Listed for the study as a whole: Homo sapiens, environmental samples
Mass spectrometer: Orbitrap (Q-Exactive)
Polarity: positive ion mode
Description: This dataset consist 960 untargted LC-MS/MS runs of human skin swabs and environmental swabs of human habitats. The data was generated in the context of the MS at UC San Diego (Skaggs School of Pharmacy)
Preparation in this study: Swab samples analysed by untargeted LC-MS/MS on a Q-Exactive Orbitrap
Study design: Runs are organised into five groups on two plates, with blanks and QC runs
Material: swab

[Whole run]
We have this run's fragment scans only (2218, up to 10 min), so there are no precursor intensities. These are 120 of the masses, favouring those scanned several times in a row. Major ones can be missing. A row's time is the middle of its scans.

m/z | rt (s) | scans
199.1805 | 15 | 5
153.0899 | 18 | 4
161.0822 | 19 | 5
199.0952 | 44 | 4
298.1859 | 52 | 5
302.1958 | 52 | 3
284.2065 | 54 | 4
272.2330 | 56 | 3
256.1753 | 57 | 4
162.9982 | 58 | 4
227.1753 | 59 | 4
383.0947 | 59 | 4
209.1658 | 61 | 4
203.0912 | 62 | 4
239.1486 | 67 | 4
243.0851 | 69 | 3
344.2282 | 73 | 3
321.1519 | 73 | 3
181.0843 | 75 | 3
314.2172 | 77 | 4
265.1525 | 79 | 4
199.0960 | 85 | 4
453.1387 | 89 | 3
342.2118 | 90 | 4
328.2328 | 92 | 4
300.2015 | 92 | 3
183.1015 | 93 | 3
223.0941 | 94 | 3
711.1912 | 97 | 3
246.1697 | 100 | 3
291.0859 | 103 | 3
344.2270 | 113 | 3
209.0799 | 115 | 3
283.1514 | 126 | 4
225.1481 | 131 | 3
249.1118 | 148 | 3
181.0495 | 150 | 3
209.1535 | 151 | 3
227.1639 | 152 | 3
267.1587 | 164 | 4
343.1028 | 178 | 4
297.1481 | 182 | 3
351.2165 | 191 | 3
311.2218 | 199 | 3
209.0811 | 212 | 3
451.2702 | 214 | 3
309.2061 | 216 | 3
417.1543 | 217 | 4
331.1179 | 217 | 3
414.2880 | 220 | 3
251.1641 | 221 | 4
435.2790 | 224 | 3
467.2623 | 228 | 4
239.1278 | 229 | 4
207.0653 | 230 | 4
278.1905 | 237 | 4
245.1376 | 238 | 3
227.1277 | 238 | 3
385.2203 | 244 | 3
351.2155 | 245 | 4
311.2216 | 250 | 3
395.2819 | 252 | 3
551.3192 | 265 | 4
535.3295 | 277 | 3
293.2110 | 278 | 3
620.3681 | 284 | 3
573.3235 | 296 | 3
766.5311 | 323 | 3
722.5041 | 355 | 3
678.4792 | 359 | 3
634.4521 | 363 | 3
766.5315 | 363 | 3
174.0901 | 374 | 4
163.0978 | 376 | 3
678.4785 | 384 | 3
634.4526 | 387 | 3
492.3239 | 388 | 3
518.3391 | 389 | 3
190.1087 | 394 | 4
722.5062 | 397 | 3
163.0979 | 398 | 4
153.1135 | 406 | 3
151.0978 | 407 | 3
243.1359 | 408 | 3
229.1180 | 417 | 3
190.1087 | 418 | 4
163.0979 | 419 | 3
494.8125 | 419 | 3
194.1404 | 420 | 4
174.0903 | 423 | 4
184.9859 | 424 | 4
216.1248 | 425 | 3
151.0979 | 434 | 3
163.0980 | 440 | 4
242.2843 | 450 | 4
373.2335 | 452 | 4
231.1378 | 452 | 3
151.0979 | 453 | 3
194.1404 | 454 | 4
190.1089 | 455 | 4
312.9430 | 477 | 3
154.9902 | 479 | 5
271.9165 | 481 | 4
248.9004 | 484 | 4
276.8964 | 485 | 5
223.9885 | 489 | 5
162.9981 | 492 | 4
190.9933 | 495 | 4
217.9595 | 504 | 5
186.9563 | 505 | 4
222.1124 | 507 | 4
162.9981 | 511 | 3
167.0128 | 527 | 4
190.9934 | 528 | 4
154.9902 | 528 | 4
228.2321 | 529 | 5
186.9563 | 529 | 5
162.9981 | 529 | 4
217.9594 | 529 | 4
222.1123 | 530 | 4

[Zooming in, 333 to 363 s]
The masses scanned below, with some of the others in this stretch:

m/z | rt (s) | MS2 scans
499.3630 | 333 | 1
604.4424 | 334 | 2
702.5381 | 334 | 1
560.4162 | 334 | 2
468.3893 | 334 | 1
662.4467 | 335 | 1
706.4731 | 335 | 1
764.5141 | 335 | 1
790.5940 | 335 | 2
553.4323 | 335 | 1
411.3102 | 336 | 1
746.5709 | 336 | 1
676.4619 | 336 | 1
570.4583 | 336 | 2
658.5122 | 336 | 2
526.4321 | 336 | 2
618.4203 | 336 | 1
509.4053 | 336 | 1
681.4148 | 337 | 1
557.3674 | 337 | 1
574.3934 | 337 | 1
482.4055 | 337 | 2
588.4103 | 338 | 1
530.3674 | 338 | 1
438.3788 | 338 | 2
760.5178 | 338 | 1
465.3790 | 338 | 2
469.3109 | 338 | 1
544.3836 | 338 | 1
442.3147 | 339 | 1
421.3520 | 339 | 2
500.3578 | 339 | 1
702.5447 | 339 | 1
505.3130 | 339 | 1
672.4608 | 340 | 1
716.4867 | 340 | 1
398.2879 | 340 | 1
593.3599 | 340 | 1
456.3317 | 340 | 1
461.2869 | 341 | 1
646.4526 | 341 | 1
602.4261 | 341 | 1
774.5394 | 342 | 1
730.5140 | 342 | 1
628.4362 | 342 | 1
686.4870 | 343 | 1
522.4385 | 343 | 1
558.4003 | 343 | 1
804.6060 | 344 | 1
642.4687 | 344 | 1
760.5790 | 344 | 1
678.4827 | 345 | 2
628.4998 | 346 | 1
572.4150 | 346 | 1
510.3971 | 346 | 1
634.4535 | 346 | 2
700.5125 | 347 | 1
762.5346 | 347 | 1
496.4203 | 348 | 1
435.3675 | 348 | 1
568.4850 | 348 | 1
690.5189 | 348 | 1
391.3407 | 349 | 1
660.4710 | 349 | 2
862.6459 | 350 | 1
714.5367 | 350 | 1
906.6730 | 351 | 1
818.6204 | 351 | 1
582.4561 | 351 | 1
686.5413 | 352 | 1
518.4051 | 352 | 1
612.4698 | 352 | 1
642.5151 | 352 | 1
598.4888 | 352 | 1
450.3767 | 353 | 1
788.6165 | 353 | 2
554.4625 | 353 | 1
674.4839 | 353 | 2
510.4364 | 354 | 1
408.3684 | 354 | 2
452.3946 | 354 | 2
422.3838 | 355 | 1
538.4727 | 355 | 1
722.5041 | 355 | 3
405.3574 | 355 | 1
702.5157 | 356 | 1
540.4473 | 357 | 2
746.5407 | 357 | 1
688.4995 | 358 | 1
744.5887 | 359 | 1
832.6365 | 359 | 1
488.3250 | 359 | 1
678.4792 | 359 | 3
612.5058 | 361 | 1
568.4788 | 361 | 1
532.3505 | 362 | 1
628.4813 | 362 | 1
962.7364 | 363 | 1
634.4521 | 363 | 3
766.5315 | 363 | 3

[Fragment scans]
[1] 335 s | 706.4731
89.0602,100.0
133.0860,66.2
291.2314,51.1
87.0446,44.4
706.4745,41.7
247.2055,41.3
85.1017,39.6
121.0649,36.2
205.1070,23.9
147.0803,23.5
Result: Ion C36H68NO12+, likely [M+NH4]+ of C36H64O12; structure open.
Assigned peaks:
  706.4745 precursor
  291.2314 C19H31O2+
  247.2055 C17H27O+
  205.1070 C9H17O5+
  147.0803 C10H11O+
  121.0649 C8H9O+
  89.0602 C4H9O2+
  87.0446 C4H7O2+
  85.1017 C6H13+
Chance of each structure for C36H64O12 [M+NH4]+:
  CCCCCCCCCc1ccc(OCCOCCOCCOCCOCCOCCOCCOCCOCCOCCC(=O)O)cc1: 0.25
  CCCCCCCCCc1ccc(OCCOCCOCCOCCOCCOCCOCCOCCOCCOCC(=O)OC)cc1: 0.04
  none of these: 0.71

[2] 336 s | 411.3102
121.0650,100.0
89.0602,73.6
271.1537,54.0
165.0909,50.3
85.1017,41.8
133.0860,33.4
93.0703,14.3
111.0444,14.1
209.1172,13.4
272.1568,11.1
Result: Ion C24H43O5+, likely [M+H]+ of C24H42O5; structure open.
Assigned peaks:
  271.1537 C14H23O5+
  209.1172 C12H17O3+
  165.0909 C10H13O2+
  121.0650 C8H9O+
  111.0444 C6H7O2+
  93.0703 C7H9+
  85.1017 C6H13+

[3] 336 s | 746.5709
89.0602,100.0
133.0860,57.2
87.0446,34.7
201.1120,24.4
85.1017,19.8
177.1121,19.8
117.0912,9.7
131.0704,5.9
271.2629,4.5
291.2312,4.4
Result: By mass alone: 131.0704 C6H11O3+, 117.0912 C6H13O2+, 89.0602 C4H9O2+, 87.0446 C4H7O2+, 85.1017 C6H13+. No formula scored well. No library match.

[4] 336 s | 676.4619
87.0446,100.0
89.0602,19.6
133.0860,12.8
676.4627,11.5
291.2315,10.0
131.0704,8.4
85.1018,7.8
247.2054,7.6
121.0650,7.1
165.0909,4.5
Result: [M+NH4]+ of C35H62O11; best candidate, uncertain: CCCCCCCCCc1ccc(OCCOCCOCCOCCOCCOCCOCCOCCOCCOC(C)=O)cc1. Likely class: Phenol ethers.
Assigned peaks:
  676.4627 precursor
  291.2315 C19H31O2+
  247.2054 C17H27O+
  165.0909 C10H13O2+
  131.0704 C6H11O3+
  121.0650 C8H9O+
  89.0602 C4H9O2+
  87.0446 C4H7O2+
  85.1018 C6H13+
Chance of each structure for C35H62O11 [M+NH4]+:
  CCCCCCCCCc1ccc(OCCOCCOCCOCCOCCOCCOCCOCCOCCOC(C)=O)cc1: 0.63
  none of these: 0.37

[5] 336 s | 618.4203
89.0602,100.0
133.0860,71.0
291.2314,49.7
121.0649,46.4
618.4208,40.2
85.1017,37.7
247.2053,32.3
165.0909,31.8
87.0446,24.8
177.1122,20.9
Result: Ion C32H60NO10+, likely [M+NH4]+ of C32H56O10; structure open.
Assigned peaks:
  618.4208 precursor
  291.2314 C19H31O2+
  247.2053 C17H27O+
  177.1122 C8H17O4+
  165.0909 C10H13O2+
  121.0649 C8H9O+
  89.0602 C4H9O2+
  87.0446 C4H7O2+
  85.1017 C6H13+

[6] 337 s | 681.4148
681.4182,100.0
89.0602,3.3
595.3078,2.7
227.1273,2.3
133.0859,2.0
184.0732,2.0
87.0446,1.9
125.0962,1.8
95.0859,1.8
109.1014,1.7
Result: Appears at about the same time as scan 4, and together they fit one molecule, C35H62O11, as [M+NH4]+ there and [M+Na]+ here. From this scan alone: By mass alone: 125.0962 C8H13O+, 109.1014 C8H13+, 95.0859 C7H11+, 89.0602 C4H9O2+, 87.0446 C4H7O2+. No formula scored well. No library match.

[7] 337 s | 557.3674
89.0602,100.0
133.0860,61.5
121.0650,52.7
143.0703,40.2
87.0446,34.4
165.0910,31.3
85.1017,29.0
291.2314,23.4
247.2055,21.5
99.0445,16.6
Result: Best ion formula, uncertain: C30H53O9+.
Assigned peaks:
  291.2314 C19H31O2+
  247.2055 C17H27O+
  165.0910 C10H13O2+
  143.0703 C7H11O3+
  121.0650 C8H9O+
  99.0445 C5H7O2+
  89.0602 C4H9O2+
  87.0446 C4H7O2+
  85.1017 C6H13+
Chance of each structure for C30H52O9 [M+H]+:
  CCCCCCCCCc1ccc(OCCOCCOCCOCCOCCOCCOCCC(=O)O)cc1: 0.29
  CCCCCCCCc1ccc(OCCOCCOCCOCCOCCOCCOCCC(=O)OC)cc1: 0.14
  none of these: 0.57

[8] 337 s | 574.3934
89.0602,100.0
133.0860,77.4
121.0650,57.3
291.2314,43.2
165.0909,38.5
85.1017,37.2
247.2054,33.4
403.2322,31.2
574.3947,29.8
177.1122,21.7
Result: Tentatively CCCCCCCCCc1ccc(OCCOCCOCCOCCOCCOCCOCCC(=O)O)cc1 or a related isomer (C30H52O9, [M+NH4]+).
Assigned peaks:
  574.3947 precursor
  403.2322 C20H35O8+
  291.2314 C19H31O2+
  247.2054 C17H27O+
  177.1122 C8H17O4+
  165.0909 C10H13O2+
  121.0650 C8H9O+
  89.0602 C4H9O2+
  85.1017 C6H13+
Chance of each structure for C30H52O9 [M+NH4]+:
  CCCCCCCCCc1ccc(OCCOCCOCCOCCOCCOCCOCCC(=O)O)cc1: 0.29
  CCCCCCCCCc1ccc(OCCOCCOCCOCCOCCOCCOCCOC=O)cc1 (in silico): 0.04
  none of these: 0.67

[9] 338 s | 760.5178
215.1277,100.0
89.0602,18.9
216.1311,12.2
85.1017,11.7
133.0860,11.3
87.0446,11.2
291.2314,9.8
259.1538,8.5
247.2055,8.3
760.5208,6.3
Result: Ion C40H74NO12+, likely [M+NH4]+ of C40H70O12; structure open.
Assigned peaks:
  760.5208 precursor
  291.2314 C19H31O2+
  259.1538 C13H23O5+
  247.2055 C17H27O+
  215.1277 C11H19O4+
  89.0602 C4H9O2+
  87.0446 C4H7O2+
  85.1017 C6H13+
Chance of each structure for C40H70O12 [M+NH4]+:
  CCCCCCCCCc1ccc(OCCOCCOCCOCCOCCOCCOCCOCCOC(=O)CCCCCCCC(=O)O)cc1 (in silico): 0.10
  none of these: 0.90

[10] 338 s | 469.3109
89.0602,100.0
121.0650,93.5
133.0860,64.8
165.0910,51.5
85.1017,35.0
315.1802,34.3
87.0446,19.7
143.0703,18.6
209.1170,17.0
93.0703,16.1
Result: By mass alone: 121.0650 C8H9O+, 93.0703 C7H9+, 89.0602 C4H9O2+, 87.0446 C4H7O2+, 85.1017 C6H13+. No formula scored well. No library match.

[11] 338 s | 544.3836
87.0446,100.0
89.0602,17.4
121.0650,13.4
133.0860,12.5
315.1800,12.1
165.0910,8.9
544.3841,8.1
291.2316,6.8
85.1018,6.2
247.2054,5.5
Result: [M+NH4]+ of C29H50O8; best candidate, uncertain: CCCCCCCCCc1ccc(OCCOCCOCCOCCOCCOCCOC(C)=O)cc1.
Assigned peaks:
  544.3841 precursor
  315.1800 C16H27O6+
  291.2316 C19H31O2+
  247.2054 C17H27O+
  165.0910 C10H13O2+
  121.0650 C8H9O+
  87.0446 C4H7O2+
  85.1018 C6H13+
Chance of each structure for C29H50O8 [M+NH4]+:
  CCCCCCCCCc1ccc(OCCOCCOCCOCCOCCOCCOC(C)=O)cc1: 0.52
  CCCCCCCCCc1ccc(OCCOCCOCCOCCOCCOCCCC(=O)O)cc1: 0.06
  CCCCCCCCCc1ccc(OCCOCCOCCOCCOCCOCCOCC=O)cc1: 0.04
  CCCCCCCCCc1ccc(OCCOCCOCCOCCOCCOCCC(=O)OC)cc1: 0.03
  none of these: 0.35

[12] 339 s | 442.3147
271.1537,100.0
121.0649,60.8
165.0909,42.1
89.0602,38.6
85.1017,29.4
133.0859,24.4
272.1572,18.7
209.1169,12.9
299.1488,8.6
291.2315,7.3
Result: Ion C24H44NO6+, likely [M+NH4]+ of C24H40O6; structure open.
Assigned peaks:
  299.1488 C15H23O6+
  291.2315 C19H31O2+
  271.1537 C14H23O5+
  209.1169 C12H17O3+
  165.0909 C10H13O2+
  121.0649 C8H9O+
  85.1017 C6H13+

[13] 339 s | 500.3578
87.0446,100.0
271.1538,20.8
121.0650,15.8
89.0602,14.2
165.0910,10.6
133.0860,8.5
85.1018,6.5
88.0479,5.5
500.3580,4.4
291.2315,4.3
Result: Ion C27H50NO7+, likely [M+NH4]+ of C27H46O7; structure open.
Assigned peaks:
  500.3580 precursor
  291.2315 C19H31O2+
  271.1538 C14H23O5+
  165.0910 C10H13O2+
  121.0650 C8H9O+
  87.0446 C4H7O2+
  85.1018 C6H13+
Chance of each structure for C27H46O7 [M+NH4]+:
  CCCCCCCCCc1ccc(OCCOCCOCCOCCOCCOC(C)=O)cc1: 0.23
  none of these: 0.77

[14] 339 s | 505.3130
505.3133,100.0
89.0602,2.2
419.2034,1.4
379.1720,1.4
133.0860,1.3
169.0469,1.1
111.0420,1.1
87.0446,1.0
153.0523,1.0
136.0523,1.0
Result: Comes out with scan 13, and the two masses fit one molecule, C27H46O7, as [M+NH4]+ there and [M+Na]+ here. The ion is then C27H46NaO7+.
Assigned peaks:
  505.3133 precursor
  419.2034 C21H32NaO7+
  379.1720 C18H28NaO7+
  169.0469 C6H10NaO4+
  153.0523 C6H10NaO3+
  136.0523 C8H8O2+•
  111.0420 C4H8NaO2+
  87.0446 C4H7O2+

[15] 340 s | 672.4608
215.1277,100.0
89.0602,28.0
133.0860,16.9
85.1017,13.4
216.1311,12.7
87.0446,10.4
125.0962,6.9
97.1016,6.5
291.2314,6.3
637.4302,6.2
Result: By mass alone: 125.0962 C8H13O+, 97.1016 C7H13+, 89.0602 C4H9O2+, 87.0446 C4H7O2+, 85.1017 C6H13+. No formula scored well. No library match.

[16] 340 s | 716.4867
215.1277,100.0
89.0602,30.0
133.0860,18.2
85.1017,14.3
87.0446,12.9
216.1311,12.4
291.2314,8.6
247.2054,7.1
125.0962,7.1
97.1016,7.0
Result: By mass alone: 125.0962 C8H13O+, 97.1016 C7H13+, 89.0602 C4H9O2+, 87.0446 C4H7O2+, 85.1017 C6H13+. No formula scored well. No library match.

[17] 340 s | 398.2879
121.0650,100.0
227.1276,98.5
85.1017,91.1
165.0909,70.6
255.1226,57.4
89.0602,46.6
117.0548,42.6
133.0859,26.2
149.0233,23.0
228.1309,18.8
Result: Ion C22H40NO5+, likely [M+NH4]+ of C22H36O5; structure open.
Assigned peaks:
  255.1226 C13H19O5+
  227.1276 C12H19O4+
  165.0909 C10H13O2+
  149.0233 C8H5O3+
  121.0650 C8H9O+
  117.0548 C5H9O3+
  85.1017 C6H13+

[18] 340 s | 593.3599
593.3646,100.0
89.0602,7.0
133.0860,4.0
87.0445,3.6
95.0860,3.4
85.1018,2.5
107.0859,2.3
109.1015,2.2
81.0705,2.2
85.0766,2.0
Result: By mass alone: 109.1015 C8H13+, 107.0859 C8H11+, 95.0860 C7H11+, 89.0602 C4H9O2+, 87.0445 C4H7O2+, 85.1018 C6H13+, 85.0766 C4H9N2+, 81.0705 C6H9+. No formula scored well. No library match.

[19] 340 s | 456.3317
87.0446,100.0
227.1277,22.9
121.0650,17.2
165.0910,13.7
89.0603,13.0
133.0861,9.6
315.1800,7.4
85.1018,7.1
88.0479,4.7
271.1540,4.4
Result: Ranked ion formulas (unconfirmed): C25H46NO6+ 0.83. If C25H46NO6+: fragments: 315.1800 C16H27O6+, 271.1540 C14H23O5+, 227.1277 C12H19O4+, 165.0910 C10H13O2+, 121.0650 C8H9O+, 87.0446 C4H7O2+, 85.1018 C6H13+. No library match.

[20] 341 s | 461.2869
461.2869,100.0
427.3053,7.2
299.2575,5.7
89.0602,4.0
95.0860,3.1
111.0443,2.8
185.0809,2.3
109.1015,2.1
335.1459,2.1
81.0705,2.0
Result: By mass alone: 111.0443 C6H7O2+, 109.1015 C8H13+, 95.0860 C7H11+, 89.0602 C4H9O2+, 81.0705 C6H9+. No formula scored well. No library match.

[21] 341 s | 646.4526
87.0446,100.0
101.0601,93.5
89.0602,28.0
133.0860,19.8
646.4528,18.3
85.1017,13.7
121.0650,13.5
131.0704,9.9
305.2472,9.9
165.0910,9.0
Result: Formula only (level 4): C34H60O10, [M+NH4]+.
Assigned peaks:
  646.4528 precursor
  305.2472 C20H33O2+
  165.0910 C10H13O2+
  131.0704 C6H11O3+
  121.0650 C8H9O+
  101.0601 C5H9O2+
  87.0446 C4H7O2+
  85.1017 C6H13+

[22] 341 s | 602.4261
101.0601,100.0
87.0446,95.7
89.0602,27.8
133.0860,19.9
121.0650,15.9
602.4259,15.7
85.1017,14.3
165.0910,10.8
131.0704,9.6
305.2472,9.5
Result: Ion C32H60NO9+, likely [M+NH4]+ of C32H56O9; structure open. Likely class: Phenol ethers.
Assigned peaks:
  602.4259 precursor
  305.2472 C20H33O2+
  165.0910 C10H13O2+
  131.0704 C6H11O3+
  121.0650 C8H9O+
  101.0601 C5H9O2+
  87.0446 C4H7O2+
  85.1017 C6H13+

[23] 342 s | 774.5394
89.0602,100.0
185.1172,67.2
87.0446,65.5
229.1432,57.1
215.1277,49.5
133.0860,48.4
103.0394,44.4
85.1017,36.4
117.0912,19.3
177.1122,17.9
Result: By mass alone: 117.0912 C6H13O2+, 103.0394 C4H7O3+, 89.0602 C4H9O2+, 87.0446 C4H7O2+, 85.1017 C6H13+. No formula scored well. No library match.

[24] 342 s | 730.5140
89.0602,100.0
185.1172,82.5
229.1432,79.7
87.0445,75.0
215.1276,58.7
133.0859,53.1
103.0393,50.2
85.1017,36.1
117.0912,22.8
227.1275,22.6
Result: By mass alone: 117.0912 C6H13O2+, 103.0393 C4H7O3+, 89.0602 C4H9O2+, 87.0445 C4H7O2+, 85.1017 C6H13+. No formula scored well. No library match.

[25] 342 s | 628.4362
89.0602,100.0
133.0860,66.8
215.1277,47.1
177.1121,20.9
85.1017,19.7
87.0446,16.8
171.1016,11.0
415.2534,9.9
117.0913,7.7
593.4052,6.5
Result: By mass alone: 117.0913 C6H13O2+, 89.0602 C4H9O2+, 87.0446 C4H7O2+, 85.1017 C6H13+. No formula scored well. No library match.

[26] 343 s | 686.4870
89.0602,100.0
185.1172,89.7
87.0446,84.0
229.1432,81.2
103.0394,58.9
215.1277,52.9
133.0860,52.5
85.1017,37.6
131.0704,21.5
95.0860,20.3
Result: By mass alone: 131.0704 C6H11O3+, 103.0394 C4H7O3+, 95.0860 C7H11+, 89.0602 C4H9O2+, 87.0446 C4H7O2+, 85.1017 C6H13+. No formula scored well. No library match.

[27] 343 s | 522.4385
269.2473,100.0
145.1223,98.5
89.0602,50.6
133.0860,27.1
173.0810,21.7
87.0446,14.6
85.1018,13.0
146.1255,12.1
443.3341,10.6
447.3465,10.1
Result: Best ion formula, uncertain: C28H60NO7+. This scan alone may not settle the call.
Assigned peaks:
  269.2473 C17H33O2+
  173.0810 C8H13O4+
  145.1223 C8H17O2+
  87.0446 C4H7O2+
  85.1018 C6H13+

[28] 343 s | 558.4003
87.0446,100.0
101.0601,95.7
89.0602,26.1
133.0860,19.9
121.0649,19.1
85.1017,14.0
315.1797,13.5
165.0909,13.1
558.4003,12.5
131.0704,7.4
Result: Best ion formula, uncertain: C30H56NO8+. This ion alone may not settle the call.
Assigned peaks:
  558.4003 precursor
  315.1797 C16H27O6+
  165.0909 C10H13O2+
  131.0704 C6H11O3+
  121.0649 C8H9O+
  101.0601 C5H9O2+
  87.0446 C4H7O2+
  85.1017 C6H13+

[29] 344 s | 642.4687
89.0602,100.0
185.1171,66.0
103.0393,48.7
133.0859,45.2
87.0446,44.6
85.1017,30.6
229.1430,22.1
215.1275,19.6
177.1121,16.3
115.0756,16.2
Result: By mass alone: 115.0756 C6H11O2+, 103.0393 C4H7O3+, 89.0602 C4H9O2+, 87.0446 C4H7O2+, 85.1017 C6H13+. Ranked ion formulas (unconfirmed): C34H64N3O8+ 0.10; C32H69NO9P+ 0.08. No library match.

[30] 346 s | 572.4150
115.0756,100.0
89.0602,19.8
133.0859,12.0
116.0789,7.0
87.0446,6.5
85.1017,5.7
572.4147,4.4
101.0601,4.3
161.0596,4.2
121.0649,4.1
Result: Ion C31H58NO8+, likely [M+NH4]+ of C31H54O8; structure open.
Assigned peaks:
  572.4147 precursor
  161.0596 C10H9O2+
  121.0649 C8H9O+
  115.0756 C6H11O2+
  101.0601 C5H9O2+
  87.0446 C4H7O2+
  85.1017 C6H13+
Chance of each structure for C31H54O8 [M+NH4]+:
  CCCCCCCCCc1ccc(OCCOCCOCCOCCOCCOCCOC(=O)CCC)cc1: 0.20
  C=COCCOCCOCCOCCOCCOCCOCCOc1ccc(CCCCCCCCC)cc1: 0.07
  none of these: 0.73

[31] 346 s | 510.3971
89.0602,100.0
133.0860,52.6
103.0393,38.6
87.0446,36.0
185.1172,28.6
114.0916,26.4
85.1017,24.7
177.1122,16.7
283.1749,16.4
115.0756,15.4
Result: The ion is C26H56NO8+.
Assigned peaks:
  283.1749 C12H27O7+
  185.1172 C10H17O3+
  177.1122 C8H17O4+
  115.0756 C6H11O2+
  103.0393 C4H7O3+
  89.0602 C4H9O2+
  87.0446 C4H7O2+
  85.1017 C6H13+

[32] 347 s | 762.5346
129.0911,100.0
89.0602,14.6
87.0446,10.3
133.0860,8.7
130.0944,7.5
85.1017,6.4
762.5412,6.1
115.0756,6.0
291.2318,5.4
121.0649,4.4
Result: Best ion formula, uncertain: C38H77NNaO12+. This ion alone may not settle the call.
Assigned peaks:
  762.5412 precursor
  291.2318 C19H31O2+
  129.0911 C7H13O2+
  121.0649 C8H9O+
  115.0756 C6H11O2+
  89.0602 C4H9O2+
  87.0446 C4H7O2+
  85.1017 C6H13+

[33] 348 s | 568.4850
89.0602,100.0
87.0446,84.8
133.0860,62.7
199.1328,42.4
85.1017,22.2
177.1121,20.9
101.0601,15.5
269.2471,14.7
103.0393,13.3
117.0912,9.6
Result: By mass alone: 117.0912 C6H13O2+, 103.0393 C4H7O3+, 101.0601 C5H9O2+, 89.0602 C4H9O2+, 87.0446 C4H7O2+, 85.1017 C6H13+. No formula scored well. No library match.

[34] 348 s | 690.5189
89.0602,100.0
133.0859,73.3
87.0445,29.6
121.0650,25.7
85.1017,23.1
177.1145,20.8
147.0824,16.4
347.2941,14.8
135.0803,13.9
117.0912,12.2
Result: By mass alone: 121.0650 C8H9O+, 117.0912 C6H13O2+, 89.0602 C4H9O2+, 87.0445 C4H7O2+, 85.1017 C6H13+. No formula scored well. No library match.

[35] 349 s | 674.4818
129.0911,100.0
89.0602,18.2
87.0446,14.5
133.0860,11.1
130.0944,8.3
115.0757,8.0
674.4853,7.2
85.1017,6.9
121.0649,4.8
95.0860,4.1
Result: Best ion formula, uncertain: C36H68NO10+.
Assigned peaks:
  674.4853 precursor
  129.0911 C7H13O2+
  121.0649 C8H9O+
  115.0757 C6H11O2+
  95.0860 C7H11+
  87.0446 C4H7O2+
  85.1017 C6H13+

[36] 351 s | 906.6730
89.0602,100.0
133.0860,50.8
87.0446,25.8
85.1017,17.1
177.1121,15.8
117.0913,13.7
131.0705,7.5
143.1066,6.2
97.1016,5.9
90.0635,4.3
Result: Ion C45H96NO16+, likely [M+NH4]+ of C45H92O16; structure open.
Assigned peaks:
  177.1121 C8H17O4+
  143.1066 C8H15O2+
  131.0705 C6H11O3+
  117.0913 C6H13O2+
  97.1016 C7H13+
  89.0602 C4H9O2+
  87.0446 C4H7O2+
  85.1017 C6H13+
Chance of each structure for C45H92O16 [M+NH4]+:
  CCCCCCCCCCCCCCCOCCOCCOCCOCCOCCOCCOCCOCCOCCOCCOCCOCCOCCOCCOCCO: 0.22
  none of these: 0.78

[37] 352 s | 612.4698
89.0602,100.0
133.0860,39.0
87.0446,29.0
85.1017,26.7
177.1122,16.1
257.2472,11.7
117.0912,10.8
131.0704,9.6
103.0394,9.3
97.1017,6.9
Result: Ion C31H66NO10+, likely [M+NH4]+ of C31H62O10; structure open. This scan alone may not settle the call.
Assigned peaks:
  257.2472 C16H33O2+
  177.1122 C8H17O4+
  131.0704 C6H11O3+
  117.0912 C6H13O2+
  103.0394 C4H7O3+
  97.1017 C7H13+
  89.0602 C4H9O2+
  87.0446 C4H7O2+
  85.1017 C6H13+
Chance of each structure for C31H62O10 [M+NH4]+:
  CCCCCCCCCCCCCOCCOCCOCCOCCOCCOCCOCCOCCC(=O)OC: 0.08
  CCCCCCCCCCCCCCCOCCOCCOCCOCCOCCOCCOCCOCC(=O)O: 0.04
  none of these: 0.88

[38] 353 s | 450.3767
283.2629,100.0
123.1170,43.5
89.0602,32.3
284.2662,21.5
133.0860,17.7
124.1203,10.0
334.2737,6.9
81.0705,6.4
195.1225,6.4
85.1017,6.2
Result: The ion is C24H52NO6+. Some main peaks are unassigned, so the spectrum may be mixed.

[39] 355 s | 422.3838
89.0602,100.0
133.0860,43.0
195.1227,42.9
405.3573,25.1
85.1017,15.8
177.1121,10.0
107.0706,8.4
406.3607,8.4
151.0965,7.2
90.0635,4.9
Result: Tentatively 2-[2-[2-(2-pentadecoxyethoxy)ethoxy]ethoxy]ethanol, CCCCCCCCCCCCCCCOCCOCCOCCOCCO or a related isomer (C23H48O5, [M+NH4]+). Likely class: Organooxygen compounds.
Assigned peaks:
  405.3573 C23H49O5+
  195.1227 C8H19O5+
  151.0965 C6H15O4+
  107.0706 C4H11O3+
  85.1017 C6H13+

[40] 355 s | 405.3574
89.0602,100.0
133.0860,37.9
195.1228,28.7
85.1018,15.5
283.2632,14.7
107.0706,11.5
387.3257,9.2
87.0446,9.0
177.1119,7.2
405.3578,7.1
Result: Elutes with scan 39, and together they fit one molecule, C23H48O5, as [M+NH4]+ there and [M+H]+ here. So this ion is probably C23H49O5+.
Assigned peaks:
  405.3578 precursor
  195.1228 C8H19O5+
  107.0706 C4H11O3+
  87.0446 C4H7O2+
  85.1018 C6H13+

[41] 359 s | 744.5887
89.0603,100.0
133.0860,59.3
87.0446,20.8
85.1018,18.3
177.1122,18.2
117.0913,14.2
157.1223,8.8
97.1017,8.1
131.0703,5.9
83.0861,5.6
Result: By mass alone: 117.0913 C6H13O2+, 97.1017 C7H13+, 89.0603 C4H9O2+, 87.0446 C4H7O2+, 85.1018 C6H13+, 83.0861 C6H11+. No formula scored well. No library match.

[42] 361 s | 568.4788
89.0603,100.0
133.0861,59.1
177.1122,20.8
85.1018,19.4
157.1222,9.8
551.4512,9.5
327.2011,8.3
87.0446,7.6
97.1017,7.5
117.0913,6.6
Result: The ion is C30H66NO8+. Likely class: Organooxygen compounds.
Assigned peaks:
  551.4512 C30H63O8+
  327.2011 C14H31O8+
  157.1222 C9H17O2+
  117.0913 C6H13O2+
  97.1017 C7H13+
  87.0446 C4H7O2+
  85.1018 C6H13+

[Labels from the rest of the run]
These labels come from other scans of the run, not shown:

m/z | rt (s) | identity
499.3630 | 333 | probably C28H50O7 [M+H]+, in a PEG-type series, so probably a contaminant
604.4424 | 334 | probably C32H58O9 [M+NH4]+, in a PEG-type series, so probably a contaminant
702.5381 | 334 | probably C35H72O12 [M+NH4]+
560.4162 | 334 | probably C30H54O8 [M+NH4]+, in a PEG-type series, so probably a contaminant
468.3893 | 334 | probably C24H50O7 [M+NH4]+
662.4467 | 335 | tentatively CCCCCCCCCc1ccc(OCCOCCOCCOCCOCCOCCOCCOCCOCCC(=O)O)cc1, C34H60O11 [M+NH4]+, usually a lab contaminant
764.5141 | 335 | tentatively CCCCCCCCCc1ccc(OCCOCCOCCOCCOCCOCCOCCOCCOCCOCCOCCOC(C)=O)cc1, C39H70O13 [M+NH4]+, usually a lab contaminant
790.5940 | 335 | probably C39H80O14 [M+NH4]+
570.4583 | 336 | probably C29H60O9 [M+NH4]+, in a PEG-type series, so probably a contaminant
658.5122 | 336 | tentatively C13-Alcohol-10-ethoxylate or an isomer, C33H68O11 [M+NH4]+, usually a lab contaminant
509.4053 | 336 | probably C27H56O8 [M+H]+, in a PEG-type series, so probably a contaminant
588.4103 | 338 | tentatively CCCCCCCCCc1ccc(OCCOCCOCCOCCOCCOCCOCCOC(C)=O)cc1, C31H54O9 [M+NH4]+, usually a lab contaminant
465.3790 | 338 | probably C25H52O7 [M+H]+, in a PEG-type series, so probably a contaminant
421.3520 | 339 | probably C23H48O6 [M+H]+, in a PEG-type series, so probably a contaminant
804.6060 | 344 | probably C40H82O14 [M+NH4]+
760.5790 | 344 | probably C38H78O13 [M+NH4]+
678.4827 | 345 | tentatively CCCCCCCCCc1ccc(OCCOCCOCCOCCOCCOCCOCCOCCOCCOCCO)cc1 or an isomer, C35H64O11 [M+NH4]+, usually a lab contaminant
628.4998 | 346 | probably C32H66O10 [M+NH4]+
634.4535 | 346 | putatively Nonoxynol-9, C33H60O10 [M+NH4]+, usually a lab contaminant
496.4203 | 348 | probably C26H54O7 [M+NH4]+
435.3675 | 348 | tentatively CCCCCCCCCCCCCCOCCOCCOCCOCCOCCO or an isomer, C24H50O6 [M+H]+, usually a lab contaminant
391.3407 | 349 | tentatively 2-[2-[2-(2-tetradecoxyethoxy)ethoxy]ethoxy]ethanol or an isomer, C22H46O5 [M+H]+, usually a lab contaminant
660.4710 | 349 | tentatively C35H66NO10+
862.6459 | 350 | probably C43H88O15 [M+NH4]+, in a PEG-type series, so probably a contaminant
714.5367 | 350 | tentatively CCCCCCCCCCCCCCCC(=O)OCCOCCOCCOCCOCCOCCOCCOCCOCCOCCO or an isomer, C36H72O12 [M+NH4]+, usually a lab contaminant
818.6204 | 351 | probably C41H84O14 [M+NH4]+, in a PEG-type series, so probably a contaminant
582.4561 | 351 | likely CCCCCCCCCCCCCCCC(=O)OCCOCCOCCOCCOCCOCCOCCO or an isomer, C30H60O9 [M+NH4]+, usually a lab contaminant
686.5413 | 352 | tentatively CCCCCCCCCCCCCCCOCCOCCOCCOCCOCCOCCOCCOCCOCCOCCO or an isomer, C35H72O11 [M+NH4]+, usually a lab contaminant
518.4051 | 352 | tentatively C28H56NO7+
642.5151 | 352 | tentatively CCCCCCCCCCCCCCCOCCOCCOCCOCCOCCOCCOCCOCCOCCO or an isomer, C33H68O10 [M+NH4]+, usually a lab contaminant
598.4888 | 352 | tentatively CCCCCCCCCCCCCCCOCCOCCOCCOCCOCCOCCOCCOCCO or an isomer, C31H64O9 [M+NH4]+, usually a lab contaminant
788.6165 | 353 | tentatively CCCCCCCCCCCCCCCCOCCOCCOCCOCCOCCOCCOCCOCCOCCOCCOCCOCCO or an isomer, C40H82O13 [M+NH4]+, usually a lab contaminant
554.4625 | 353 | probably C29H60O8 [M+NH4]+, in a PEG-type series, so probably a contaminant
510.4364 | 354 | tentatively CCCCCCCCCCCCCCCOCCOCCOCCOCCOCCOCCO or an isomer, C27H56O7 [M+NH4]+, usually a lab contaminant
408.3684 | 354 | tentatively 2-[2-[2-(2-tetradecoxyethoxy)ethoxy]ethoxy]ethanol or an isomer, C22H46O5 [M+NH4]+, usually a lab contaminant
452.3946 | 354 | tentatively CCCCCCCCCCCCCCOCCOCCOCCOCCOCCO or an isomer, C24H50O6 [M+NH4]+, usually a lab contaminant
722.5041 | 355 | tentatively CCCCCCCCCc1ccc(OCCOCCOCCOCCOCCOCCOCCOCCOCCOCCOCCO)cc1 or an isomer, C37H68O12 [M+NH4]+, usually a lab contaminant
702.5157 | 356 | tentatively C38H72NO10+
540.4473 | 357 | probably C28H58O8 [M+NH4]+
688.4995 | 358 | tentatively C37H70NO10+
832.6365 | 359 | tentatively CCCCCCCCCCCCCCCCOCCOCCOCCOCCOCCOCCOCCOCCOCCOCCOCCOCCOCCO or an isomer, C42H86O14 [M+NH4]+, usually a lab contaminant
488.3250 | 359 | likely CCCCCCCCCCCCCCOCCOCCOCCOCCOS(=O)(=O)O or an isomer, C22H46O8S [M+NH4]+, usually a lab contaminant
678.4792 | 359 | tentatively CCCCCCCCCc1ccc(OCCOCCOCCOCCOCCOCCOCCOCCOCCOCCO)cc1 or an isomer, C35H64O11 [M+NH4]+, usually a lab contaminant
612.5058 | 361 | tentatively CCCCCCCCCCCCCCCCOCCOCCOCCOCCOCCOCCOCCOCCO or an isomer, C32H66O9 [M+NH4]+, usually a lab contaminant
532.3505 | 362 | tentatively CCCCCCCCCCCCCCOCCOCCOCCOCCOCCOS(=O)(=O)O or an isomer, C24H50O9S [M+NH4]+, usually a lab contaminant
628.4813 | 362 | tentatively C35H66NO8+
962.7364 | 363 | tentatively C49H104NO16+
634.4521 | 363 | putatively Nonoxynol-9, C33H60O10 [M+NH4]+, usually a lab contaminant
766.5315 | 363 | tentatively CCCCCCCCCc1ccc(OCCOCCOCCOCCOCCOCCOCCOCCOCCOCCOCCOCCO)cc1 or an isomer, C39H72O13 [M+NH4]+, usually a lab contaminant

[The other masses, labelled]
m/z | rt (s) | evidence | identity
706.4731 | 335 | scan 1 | probably C36H64O12 [M+NH4]+, in a PEG-type series, so probably a contaminant
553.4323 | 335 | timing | probably [M+H]+ of the molecule that gives 570.4583 (C29H60O9), in a PEG-type series, so probably a contaminant
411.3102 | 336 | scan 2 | probably C24H42O5 [M+H]+, in a PEG-type series, so probably a contaminant
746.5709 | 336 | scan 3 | unassigned
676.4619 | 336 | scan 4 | tentatively CCCCCCCCCc1ccc(OCCOCCOCCOCCOCCOCCOCCOCCOCCOC(C)=O)cc1, C35H62O11 [M+NH4]+, usually a lab contaminant
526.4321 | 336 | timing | probably [M+NH4]+ of the molecule that gives 509.4053 (C27H56O8), in a PEG-type series, so probably a contaminant
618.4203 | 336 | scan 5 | probably C32H56O10 [M+NH4]+, in a PEG-type series, so probably a contaminant
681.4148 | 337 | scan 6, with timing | probably [M+Na]+ of the molecule that gives 676.4619 (C35H62O11), usually a lab contaminant
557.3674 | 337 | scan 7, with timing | probably [M+H]+ of the molecule that gives 574.3934 (C30H52O9), usually a lab contaminant
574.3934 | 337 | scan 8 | tentatively CCCCCCCCCc1ccc(OCCOCCOCCOCCOCCOCCOCCC(=O)O)cc1 or an isomer, C30H52O9 [M+NH4]+, usually a lab contaminant
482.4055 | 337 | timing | probably [M+NH4]+ of the molecule that gives 465.3790 (C25H52O7), in a PEG-type series, so probably a contaminant
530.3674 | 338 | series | probably a PEG-type polymer or detergent, one of a series 44.026 Da apart in neutral mass
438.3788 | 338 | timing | probably [M+NH4]+ of the molecule that gives 421.3520 (C23H48O6), in a PEG-type series, so probably a contaminant
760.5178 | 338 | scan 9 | probably C40H70O12 [M+NH4]+
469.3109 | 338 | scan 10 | unassigned
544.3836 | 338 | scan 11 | tentatively CCCCCCCCCc1ccc(OCCOCCOCCOCCOCCOCCOC(C)=O)cc1, C29H50O8 [M+NH4]+, usually a lab contaminant
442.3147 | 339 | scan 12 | probably C24H40O6 [M+NH4]+
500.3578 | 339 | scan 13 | probably C27H46O7 [M+NH4]+, in a PEG-type series, so probably a contaminant
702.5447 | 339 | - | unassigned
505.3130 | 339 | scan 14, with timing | probably [M+Na]+ of the molecule that gives 500.3578 (C27H46O7), in a PEG-type series, so probably a contaminant
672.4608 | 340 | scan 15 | unassigned
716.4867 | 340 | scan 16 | unassigned
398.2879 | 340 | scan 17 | probably C22H36O5 [M+NH4]+
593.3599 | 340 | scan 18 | unassigned
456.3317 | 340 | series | probably a PEG-type polymer or detergent, one of a series 44.026 Da apart in neutral mass
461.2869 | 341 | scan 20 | unassigned
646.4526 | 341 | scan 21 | probably C34H60O10 [M+NH4]+
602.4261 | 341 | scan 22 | probably C32H56O9 [M+NH4]+
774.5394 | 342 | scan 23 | unassigned
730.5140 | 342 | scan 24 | unassigned
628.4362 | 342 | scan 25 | unassigned
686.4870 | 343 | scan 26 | unassigned
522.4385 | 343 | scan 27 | tentatively C28H60NO7+
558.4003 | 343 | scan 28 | tentatively C30H56NO8+
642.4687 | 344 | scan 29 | unassigned
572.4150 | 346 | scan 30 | probably C31H54O8 [M+NH4]+
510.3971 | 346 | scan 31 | C26H56NO8+
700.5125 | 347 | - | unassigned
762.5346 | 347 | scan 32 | tentatively C38H77NNaO12+
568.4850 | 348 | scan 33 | unassigned
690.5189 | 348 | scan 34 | unassigned
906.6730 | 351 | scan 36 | probably C45H92O16 [M+NH4]+, in a PEG-type series, so probably a contaminant
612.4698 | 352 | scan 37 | probably C31H62O10 [M+NH4]+
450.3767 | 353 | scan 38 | probably C24H52NO6+ (the spectrum may be mixed), in a PEG-type series, so probably a contaminant
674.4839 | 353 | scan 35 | tentatively C36H68NO10+
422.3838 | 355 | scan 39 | tentatively 2-[2-[2-(2-pentadecoxyethoxy)ethoxy]ethoxy]ethanol or an isomer, C23H48O5 [M+NH4]+, usually a lab contaminant
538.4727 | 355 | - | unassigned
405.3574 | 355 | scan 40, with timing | probably [M+H]+ of the molecule that gives 422.3838 (C23H48O5), usually a lab contaminant
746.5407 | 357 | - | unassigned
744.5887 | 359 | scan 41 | unassigned
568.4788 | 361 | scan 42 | C30H66NO8+

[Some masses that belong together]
- At 336 s, 2 masses probably come from one molecule, tentatively CCCCCCCCCc1ccc(OCCOCCOCCOCCOCCOCCOCCOCCOCCOC(C)=O)cc1 (C35H62O11), usually a lab contaminant: 676.4619 [M+NH4]+ and 681.4148 [M+Na]+.
- At 336 s, 2 masses probably come from one molecule, C29H60O9, in a PEG-type series, so probably a contaminant: 570.4583 [M+NH4]+ and 553.4323 [M+H]+.
- At 336 s, 2 masses probably come from one molecule, C27H56O8, in a PEG-type series, so probably a contaminant: 509.4053 [M+H]+ and 526.4321 [M+NH4]+.
- At 337 s, 2 masses probably come from one molecule, tentatively CCCCCCCCCc1ccc(OCCOCCOCCOCCOCCOCCOCCC(=O)O)cc1 or an isomer (C30H52O9), usually a lab contaminant: 574.3934 [M+NH4]+ and 557.3674 [M+H]+.
- At 338 s, 2 masses probably come from one molecule, C25H52O7, in a PEG-type series, so probably a contaminant: 465.3790 [M+H]+ and 482.4055 [M+NH4]+.
- At 339 s, 2 masses probably come from one molecule, C23H48O6, in a PEG-type series, so probably a contaminant: 421.3520 [M+H]+ and 438.3788 [M+NH4]+.
- At 339 s, 2 masses probably come from one molecule, C27H46O7, in a PEG-type series, so probably a contaminant: 500.3578 [M+NH4]+ and 505.3130 [M+Na]+.
- At 355 s, 2 masses probably come from one molecule, tentatively 2-[2-[2-(2-pentadecoxyethoxy)ethoxy]ethoxy]ethanol or an isomer (C23H48O5), usually a lab contaminant: 422.3838 [M+NH4]+ and 405.3574 [M+H]+.